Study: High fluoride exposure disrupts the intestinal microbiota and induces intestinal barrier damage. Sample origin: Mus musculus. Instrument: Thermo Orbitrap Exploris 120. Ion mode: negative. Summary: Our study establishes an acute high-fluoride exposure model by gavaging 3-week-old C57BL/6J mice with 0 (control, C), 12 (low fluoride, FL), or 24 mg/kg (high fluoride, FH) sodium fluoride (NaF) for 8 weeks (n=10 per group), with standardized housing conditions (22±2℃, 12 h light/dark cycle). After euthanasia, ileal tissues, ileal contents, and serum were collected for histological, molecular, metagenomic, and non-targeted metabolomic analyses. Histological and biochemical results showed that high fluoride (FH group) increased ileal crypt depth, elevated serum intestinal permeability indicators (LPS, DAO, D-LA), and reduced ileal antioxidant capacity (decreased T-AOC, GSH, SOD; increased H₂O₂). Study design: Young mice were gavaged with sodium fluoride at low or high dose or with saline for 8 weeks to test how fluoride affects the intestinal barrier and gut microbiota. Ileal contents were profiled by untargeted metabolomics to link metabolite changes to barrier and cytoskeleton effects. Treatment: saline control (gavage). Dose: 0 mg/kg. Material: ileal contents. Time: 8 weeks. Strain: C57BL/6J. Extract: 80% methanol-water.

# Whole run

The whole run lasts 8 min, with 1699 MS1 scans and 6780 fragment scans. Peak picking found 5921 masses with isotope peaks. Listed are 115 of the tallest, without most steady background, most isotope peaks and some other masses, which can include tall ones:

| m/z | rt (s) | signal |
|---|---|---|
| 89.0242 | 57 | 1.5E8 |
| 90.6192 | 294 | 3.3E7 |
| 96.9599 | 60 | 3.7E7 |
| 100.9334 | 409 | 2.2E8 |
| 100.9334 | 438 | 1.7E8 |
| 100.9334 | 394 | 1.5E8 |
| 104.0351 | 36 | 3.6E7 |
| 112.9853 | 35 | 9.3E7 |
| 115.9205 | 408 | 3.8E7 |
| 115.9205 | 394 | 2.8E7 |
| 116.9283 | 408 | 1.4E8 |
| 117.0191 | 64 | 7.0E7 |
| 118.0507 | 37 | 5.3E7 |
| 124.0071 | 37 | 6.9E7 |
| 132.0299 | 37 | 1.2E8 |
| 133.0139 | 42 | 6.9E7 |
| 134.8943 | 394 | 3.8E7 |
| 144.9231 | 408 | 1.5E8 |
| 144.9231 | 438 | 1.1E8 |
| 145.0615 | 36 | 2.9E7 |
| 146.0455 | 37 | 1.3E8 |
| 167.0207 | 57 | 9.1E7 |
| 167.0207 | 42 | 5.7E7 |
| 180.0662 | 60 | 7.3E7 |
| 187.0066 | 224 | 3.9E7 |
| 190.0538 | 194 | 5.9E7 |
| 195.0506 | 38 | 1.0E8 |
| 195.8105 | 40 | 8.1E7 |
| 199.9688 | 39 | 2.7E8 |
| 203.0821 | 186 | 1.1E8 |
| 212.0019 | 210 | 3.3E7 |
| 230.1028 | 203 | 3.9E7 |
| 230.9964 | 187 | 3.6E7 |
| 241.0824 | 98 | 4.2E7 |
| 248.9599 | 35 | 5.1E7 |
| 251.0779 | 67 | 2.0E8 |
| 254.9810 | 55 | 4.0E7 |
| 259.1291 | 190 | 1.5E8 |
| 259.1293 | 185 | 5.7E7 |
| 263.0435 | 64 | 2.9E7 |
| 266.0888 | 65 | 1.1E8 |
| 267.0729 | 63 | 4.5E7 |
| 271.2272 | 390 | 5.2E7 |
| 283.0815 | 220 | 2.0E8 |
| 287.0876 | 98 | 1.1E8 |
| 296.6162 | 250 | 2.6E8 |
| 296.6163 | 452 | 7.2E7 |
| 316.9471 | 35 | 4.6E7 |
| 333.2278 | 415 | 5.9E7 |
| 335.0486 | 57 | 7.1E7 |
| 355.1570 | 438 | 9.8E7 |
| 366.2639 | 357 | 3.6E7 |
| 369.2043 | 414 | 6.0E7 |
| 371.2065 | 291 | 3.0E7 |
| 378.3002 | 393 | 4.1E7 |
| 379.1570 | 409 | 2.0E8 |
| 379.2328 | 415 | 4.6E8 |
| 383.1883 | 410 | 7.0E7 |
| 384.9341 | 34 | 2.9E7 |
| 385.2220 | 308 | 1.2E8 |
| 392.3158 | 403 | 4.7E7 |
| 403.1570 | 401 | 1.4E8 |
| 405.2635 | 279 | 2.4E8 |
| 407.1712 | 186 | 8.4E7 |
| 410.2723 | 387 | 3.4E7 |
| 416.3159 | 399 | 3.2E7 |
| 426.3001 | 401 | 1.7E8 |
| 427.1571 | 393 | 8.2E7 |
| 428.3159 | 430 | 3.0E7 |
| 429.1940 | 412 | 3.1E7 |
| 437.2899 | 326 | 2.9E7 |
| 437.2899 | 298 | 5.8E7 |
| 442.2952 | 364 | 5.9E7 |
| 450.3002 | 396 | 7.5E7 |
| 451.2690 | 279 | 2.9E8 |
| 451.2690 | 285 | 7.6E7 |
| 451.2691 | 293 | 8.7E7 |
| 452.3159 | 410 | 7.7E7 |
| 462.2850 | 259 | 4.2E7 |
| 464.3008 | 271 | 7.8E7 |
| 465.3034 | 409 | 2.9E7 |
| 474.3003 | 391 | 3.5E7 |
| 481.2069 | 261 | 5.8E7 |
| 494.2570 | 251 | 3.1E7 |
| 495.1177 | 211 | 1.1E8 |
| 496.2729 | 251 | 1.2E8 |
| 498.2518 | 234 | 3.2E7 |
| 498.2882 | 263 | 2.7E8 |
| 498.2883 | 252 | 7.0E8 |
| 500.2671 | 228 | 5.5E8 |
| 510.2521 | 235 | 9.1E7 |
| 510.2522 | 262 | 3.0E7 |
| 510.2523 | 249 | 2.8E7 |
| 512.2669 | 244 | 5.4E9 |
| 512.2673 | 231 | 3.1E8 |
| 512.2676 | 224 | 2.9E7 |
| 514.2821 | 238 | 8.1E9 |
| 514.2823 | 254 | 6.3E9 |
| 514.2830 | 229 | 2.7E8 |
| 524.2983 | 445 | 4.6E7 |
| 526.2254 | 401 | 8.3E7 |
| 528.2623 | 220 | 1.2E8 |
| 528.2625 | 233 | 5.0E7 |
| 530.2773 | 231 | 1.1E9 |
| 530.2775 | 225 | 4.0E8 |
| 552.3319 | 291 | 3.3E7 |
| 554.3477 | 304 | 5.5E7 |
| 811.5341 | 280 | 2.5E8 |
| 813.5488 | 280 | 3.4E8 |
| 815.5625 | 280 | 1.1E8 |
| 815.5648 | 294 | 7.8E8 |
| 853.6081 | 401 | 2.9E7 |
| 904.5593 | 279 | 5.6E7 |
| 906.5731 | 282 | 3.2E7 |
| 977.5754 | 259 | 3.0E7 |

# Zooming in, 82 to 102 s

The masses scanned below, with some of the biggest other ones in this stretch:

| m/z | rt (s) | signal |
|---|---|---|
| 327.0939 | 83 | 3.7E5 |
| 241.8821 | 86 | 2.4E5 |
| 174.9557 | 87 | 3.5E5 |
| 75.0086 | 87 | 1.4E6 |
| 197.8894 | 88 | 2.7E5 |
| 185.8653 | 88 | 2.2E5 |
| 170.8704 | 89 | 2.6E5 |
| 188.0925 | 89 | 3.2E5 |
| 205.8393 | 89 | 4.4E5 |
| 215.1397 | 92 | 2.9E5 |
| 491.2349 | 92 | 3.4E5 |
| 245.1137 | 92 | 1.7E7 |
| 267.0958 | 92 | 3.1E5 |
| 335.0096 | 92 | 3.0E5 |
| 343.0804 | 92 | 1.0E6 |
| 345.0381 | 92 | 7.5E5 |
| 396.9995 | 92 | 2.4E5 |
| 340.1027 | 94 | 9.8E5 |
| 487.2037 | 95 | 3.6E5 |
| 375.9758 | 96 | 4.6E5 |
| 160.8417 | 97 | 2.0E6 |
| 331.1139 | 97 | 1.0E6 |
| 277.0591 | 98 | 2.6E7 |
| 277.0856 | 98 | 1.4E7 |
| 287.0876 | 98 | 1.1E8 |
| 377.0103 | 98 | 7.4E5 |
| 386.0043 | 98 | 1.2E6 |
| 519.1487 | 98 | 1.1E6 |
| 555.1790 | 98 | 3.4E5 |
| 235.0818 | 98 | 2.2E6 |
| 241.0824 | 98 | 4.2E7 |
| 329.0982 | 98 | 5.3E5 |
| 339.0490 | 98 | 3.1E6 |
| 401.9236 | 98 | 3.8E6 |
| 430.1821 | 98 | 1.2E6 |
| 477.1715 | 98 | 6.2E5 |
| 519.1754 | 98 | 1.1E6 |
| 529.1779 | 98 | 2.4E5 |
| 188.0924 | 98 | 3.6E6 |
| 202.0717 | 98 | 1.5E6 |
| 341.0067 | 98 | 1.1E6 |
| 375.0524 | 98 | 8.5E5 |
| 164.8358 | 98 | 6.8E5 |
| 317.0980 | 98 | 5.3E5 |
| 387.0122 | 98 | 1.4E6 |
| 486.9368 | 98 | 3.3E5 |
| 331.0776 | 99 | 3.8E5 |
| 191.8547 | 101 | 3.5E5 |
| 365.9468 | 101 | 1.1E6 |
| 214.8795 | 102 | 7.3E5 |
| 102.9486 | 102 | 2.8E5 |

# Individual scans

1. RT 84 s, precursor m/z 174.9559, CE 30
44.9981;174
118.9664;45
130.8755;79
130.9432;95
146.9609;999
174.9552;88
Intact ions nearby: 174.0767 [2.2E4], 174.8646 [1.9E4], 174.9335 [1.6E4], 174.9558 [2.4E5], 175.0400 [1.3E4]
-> Reads as inorganic or metal-containing ion.

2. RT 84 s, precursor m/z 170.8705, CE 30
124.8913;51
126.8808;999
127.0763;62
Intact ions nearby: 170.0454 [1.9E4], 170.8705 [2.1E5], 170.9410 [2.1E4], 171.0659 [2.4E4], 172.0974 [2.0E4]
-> Reads as inorganic or metal-containing ion.

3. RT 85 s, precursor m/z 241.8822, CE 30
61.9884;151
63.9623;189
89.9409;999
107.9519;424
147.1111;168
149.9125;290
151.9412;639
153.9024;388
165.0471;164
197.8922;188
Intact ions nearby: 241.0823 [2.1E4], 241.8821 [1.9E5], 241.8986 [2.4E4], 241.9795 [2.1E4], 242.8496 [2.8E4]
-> Reads as inorganic or metal-containing ion.

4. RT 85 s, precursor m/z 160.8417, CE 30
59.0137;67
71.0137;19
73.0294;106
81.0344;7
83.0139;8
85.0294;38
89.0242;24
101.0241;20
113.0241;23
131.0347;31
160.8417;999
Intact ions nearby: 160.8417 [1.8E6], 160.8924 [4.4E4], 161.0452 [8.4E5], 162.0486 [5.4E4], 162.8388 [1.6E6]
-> No formula scored well. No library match.

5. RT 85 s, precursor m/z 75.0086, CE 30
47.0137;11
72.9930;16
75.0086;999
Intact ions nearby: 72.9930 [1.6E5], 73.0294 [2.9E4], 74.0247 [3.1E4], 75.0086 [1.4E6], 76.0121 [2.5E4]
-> The ion is C2H3O3-. This scan alone may not settle the call.

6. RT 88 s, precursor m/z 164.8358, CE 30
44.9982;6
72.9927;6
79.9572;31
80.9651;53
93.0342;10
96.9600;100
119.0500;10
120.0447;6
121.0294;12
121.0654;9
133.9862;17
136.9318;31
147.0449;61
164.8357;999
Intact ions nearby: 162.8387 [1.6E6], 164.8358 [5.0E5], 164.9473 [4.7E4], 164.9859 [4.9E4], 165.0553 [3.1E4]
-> No formula scored well. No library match.

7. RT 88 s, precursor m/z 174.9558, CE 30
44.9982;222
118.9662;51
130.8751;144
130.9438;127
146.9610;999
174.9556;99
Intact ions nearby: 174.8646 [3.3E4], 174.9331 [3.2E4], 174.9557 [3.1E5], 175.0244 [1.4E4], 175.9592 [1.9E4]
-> Reads as inorganic or metal-containing ion.

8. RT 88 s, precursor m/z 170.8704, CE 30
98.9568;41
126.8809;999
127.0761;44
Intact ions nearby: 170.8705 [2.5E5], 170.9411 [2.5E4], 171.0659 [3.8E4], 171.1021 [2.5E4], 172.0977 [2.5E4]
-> Reads as inorganic or metal-containing ion.

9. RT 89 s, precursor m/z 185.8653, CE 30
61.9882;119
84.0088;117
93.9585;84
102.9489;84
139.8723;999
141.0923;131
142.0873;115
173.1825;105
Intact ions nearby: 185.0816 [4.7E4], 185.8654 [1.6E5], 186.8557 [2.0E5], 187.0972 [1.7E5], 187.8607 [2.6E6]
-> Reads as inorganic or metal-containing ion.

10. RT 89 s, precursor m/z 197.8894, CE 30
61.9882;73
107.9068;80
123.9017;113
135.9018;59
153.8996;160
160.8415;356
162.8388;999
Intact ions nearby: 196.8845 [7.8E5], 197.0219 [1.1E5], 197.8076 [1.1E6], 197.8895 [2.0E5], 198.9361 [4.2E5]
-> Reads as inorganic or metal-containing ion. The spectrum may be mixed.

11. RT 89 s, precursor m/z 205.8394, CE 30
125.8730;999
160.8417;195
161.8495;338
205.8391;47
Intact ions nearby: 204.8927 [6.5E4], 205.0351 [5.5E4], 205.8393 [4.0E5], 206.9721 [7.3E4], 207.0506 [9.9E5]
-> Reads as inorganic or metal-containing ion.

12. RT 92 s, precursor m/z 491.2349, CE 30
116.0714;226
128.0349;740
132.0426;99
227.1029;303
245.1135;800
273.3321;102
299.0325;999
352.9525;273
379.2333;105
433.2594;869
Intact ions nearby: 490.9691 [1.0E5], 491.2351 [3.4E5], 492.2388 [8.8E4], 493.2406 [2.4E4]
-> The ion is C20H35N4O10-. Another ion of the same compound would help confirm this. Some main peaks are unassigned, so the spectrum may be mixed.

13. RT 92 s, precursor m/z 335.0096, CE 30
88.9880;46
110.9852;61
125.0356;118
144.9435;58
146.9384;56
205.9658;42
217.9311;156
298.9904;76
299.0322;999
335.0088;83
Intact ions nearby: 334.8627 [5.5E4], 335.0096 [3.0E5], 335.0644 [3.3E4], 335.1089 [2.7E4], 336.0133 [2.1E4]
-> Losses from the precursor: HCl to 299.0322. No formula scored well. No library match.

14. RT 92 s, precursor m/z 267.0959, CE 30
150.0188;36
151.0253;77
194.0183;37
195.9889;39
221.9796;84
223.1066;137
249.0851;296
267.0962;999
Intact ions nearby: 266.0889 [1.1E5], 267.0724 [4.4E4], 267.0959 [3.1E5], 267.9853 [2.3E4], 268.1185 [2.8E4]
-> Ion C10H16N2NaO5-, likely [M+Na-2H]- of C10H18N2O5; structure open. Likely class: Carboxylic acids and derivatives. Another ion of the same compound would help confirm this.
Fragment ions:
- 150.0188 C7H4NO3-
- 194.0183 C7H7NaO5-•
- 223.1066 C9H16N2NaO3- (CO2 lost)
- 249.0851 C10H14N2NaO4- (H2O lost)
- 267.0962 C10H16N2NaO5- (precursor)

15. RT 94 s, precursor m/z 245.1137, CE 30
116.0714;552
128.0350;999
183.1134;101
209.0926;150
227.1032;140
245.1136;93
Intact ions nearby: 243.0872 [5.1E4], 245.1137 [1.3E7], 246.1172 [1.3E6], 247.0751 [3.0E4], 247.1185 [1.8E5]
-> Elutes with scan 14, and the two masses fit one molecule, C10H18N2O5, as [M+Na-2H]- there and [M-H]- here. So this ion is probably C10H17N2O5-.
Fragment ions:
- 116.0714 C5H10NO2-
- 128.0350 C5H6NO3-
- 183.1134 C9H15N2O2- (CH2O3 lost)
- 209.0926 C10H13N2O3- (2 H2O lost)
- 227.1032 C10H15N2O4- (H2O lost)
- 245.1136 C10H17N2O5- (precursor)

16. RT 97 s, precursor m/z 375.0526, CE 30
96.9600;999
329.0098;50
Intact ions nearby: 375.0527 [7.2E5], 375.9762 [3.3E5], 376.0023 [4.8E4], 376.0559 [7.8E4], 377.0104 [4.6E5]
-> Formula candidates: C12H16N4O6PS-, score 0.14. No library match.

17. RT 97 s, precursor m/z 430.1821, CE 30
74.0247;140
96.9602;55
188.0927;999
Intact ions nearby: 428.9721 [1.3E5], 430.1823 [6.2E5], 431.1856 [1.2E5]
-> Formula candidates: C18H28N3O9-, score 0.42. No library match.

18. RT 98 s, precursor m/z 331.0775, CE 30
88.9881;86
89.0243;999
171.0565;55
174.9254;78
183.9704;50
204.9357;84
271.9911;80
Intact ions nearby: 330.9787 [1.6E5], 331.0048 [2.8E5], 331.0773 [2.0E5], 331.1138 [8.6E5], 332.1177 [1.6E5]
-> Formula candidates: C12H15N2O9-, score 0.78. The first would be C12H16N2O9 as [M-H]-. Under C12H15N2O9-: peaks explained: 171.0565 C10H7N2O-, 89.0243 C3H5O3-, 88.9881 C2HO4-. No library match. The spectrum may be mixed.

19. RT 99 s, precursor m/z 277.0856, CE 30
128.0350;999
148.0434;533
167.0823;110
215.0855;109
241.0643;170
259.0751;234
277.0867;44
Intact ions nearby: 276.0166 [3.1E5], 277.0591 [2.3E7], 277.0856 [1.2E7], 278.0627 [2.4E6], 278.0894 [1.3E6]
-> C10H18N2O5S, seen as [M-H]-. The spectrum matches gamma-Glutamylmethionine, CSCCC(NC(=O)CCC(N)C(=O)O)C(=O)O (MSI level 2).
Fragment ions:
- 128.0350 C5H6NO3-
- 148.0434 C5H10NO2S-
- 167.0823 C8H11N2O2-
- 215.0855 C9H15N2O2S- (CH2O3 lost)
- 241.0643 C10H13N2O3S- (2 H2O lost)
- 259.0751 C10H15N2O4S- (H2O lost)
- 277.0867 C10H17N2O5S- (precursor)

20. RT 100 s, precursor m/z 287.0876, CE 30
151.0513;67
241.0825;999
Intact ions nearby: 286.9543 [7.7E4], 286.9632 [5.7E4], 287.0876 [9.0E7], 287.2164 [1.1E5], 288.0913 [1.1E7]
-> The ion is C11H15N2O7-.
Fragment ions:
- 151.0513 C7H7N2O2-
- 241.0825 C10H13N2O5- (CH2O2 lost)

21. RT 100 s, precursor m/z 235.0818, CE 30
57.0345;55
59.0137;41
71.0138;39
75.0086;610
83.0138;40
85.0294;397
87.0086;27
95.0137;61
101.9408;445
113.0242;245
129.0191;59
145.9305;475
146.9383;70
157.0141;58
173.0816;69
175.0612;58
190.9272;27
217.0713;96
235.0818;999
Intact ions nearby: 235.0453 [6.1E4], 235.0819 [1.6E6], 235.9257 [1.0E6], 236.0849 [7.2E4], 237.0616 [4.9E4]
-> Ion C9H15O7-, likely [M-H]- of C9H16O7; structure open. Likely class: Organooxygen compounds.
Fragment ions:
- 57.0345 C3H5O-
- 59.0137 C2H3O2-
- 71.0138 C3H3O2-
- 75.0086 C2H3O3-
- 83.0138 C4H3O2-
- 85.0294 C4H5O2-
- 87.0086 C3H3O3-
- 95.0137 C5H3O2-
- 113.0242 C5H5O3-
- 129.0191 C5H5O4-
- 157.0141 C6H5O5-
- 173.0816 C8H13O4- (CH2O3 lost)
- 175.0612 C7H11O5- (C2H4O2 lost)
- 217.0713 C9H13O6- (H2O lost)
- 235.0818 C9H15O7- (precursor)

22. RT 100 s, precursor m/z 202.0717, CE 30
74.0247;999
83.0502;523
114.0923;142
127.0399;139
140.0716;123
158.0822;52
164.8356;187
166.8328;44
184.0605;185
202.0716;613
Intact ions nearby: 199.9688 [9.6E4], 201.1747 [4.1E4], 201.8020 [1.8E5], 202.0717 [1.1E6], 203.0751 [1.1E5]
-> Level 2: Adipoylglycine | C8H13NO5 | [M-H]- | C(=O)(CCCCC(=O)O)NCC(=O)O Stereochemistry is not determined.
Fragment ions:
- 74.0247 C2H4NO2- glycinate
- 83.0502 C5H7O-
- 114.0923 C6H12NO- (C2O4 lost)
- 127.0399 C6H7O3- (C2H5NO2 lost)
- 140.0716 C7H10NO2- (CH2O3 lost)
- 158.0822 C7H12NO3- (CO2 lost)
- 184.0605 C8H10NO4- (H2O lost)
- 202.0716 C8H12NO5- (precursor)

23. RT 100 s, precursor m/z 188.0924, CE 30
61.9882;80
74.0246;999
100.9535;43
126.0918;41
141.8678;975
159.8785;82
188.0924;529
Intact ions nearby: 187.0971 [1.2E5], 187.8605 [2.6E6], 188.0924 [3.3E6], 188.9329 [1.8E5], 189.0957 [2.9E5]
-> Ion C8H14NO4-, likely [M-H]- of C8H15NO4; structure open. Likely class: Carboxylic acids and derivatives.
Fragment ions:
- 74.0246 C2H4NO2-
- 126.0918 C7H12NO- (CH2O3 lost)
- 188.0924 C8H14NO4- (precursor)
Possible structures for C8H15NO4 [M-H]- (probability):
- 5-hydroxyhexanoylglycine, CC(O)CCCC(=O)NCC(=O)O, p=0.21
- 2-(6-hydroxyhexanoylamino)acetic acid, O=C(O)CNC(=O)CCCCCO (in silico), p=0.11
- 4-hydroxyhexanoylglycine, CCC(O)CCC(=O)NCC(=O)O, p=0.05
- not listed, p=0.63

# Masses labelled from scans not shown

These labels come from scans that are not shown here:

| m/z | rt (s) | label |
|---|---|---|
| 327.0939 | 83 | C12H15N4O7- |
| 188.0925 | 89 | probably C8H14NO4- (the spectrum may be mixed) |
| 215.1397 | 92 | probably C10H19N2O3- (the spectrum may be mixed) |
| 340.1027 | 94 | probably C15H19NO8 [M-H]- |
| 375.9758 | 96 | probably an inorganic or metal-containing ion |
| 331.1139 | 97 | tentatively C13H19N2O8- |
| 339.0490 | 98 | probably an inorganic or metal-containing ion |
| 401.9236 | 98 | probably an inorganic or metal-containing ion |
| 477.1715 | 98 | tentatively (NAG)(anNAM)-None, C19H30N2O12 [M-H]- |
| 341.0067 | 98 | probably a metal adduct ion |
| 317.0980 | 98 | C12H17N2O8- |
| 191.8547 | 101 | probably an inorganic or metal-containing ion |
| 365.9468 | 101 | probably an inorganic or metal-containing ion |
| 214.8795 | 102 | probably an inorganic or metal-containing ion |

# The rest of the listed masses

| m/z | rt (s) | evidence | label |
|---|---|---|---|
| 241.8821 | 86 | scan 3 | probably an inorganic or metal-containing ion |
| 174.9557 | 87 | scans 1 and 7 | probably an inorganic or metal-containing ion |
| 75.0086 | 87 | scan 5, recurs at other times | probably C2H3O3- (perhaps background, or a peak's tail) |
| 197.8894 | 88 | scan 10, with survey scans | probably an isotope peak of 196.8845 |
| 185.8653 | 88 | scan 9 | probably an inorganic or metal-containing ion |
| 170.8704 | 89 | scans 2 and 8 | probably an inorganic or metal-containing ion |
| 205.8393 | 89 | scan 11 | probably an inorganic or metal-containing ion |
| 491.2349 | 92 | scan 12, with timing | probably [2M-H]- of the molecule that gives 267.0958 (C10H18N2O5) |
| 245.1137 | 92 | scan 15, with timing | probably [M-H]- of the molecule that gives 267.0958 (C10H18N2O5) |
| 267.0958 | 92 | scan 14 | probably C10H18N2O5 [M+Na-2H]- |
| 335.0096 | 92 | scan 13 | no label |
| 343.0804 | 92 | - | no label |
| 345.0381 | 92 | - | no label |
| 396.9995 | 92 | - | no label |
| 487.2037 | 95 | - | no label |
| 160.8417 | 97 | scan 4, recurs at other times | no label (perhaps background, or a peak's tail) |
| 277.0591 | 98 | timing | probably [M+Cl]- of the molecule that gives 287.0876 (C10H14N2O5) |
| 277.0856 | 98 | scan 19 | putatively gamma-Glutamylmethionine, C10H18N2O5S [M-H]- |
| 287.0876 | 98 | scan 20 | C11H15N2O7-, which with 241.0824 and 277.0591 fits [M+HCOO]- of C10H14N2O5 |
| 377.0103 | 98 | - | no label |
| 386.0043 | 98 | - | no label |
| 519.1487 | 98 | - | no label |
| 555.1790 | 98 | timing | probably [2M-H]- of the molecule that gives 277.0856 (putatively gamma-Glutamylmethionine) |
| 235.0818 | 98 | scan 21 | probably C9H16O7 [M-H]- |
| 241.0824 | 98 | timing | probably [M-H]- of the molecule that gives 287.0876 (C10H14N2O5) |
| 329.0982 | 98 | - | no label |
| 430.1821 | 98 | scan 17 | no label |
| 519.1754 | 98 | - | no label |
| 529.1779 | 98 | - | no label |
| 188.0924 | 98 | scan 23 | probably C8H15NO4 [M-H]- |
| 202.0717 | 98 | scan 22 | putatively Adipoylglycine, C8H13NO5 [M-H]- |
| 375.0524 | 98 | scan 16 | no label |
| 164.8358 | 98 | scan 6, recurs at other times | no label (perhaps background, or a peak's tail) |
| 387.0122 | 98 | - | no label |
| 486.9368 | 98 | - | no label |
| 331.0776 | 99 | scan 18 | no label |
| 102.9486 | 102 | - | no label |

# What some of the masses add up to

- At 92 s, 3 masses probably come from one molecule, C10H18N2O5: 267.0958 [M+Na-2H]-, 245.1137 [M-H]- and 491.2349 [2M-H]-.
- At 98 s, 2 masses probably come from one molecule, putatively gamma-Glutamylmethionine (C10H18N2O5S): 277.0856 [M-H]- and 555.1790 [2M-H]-.
- At 98 s, 3 masses probably come from one molecule, C10H14N2O5: 287.0876 [M+HCOO]-, 241.0824 [M-H]- and 277.0591 [M+Cl]-.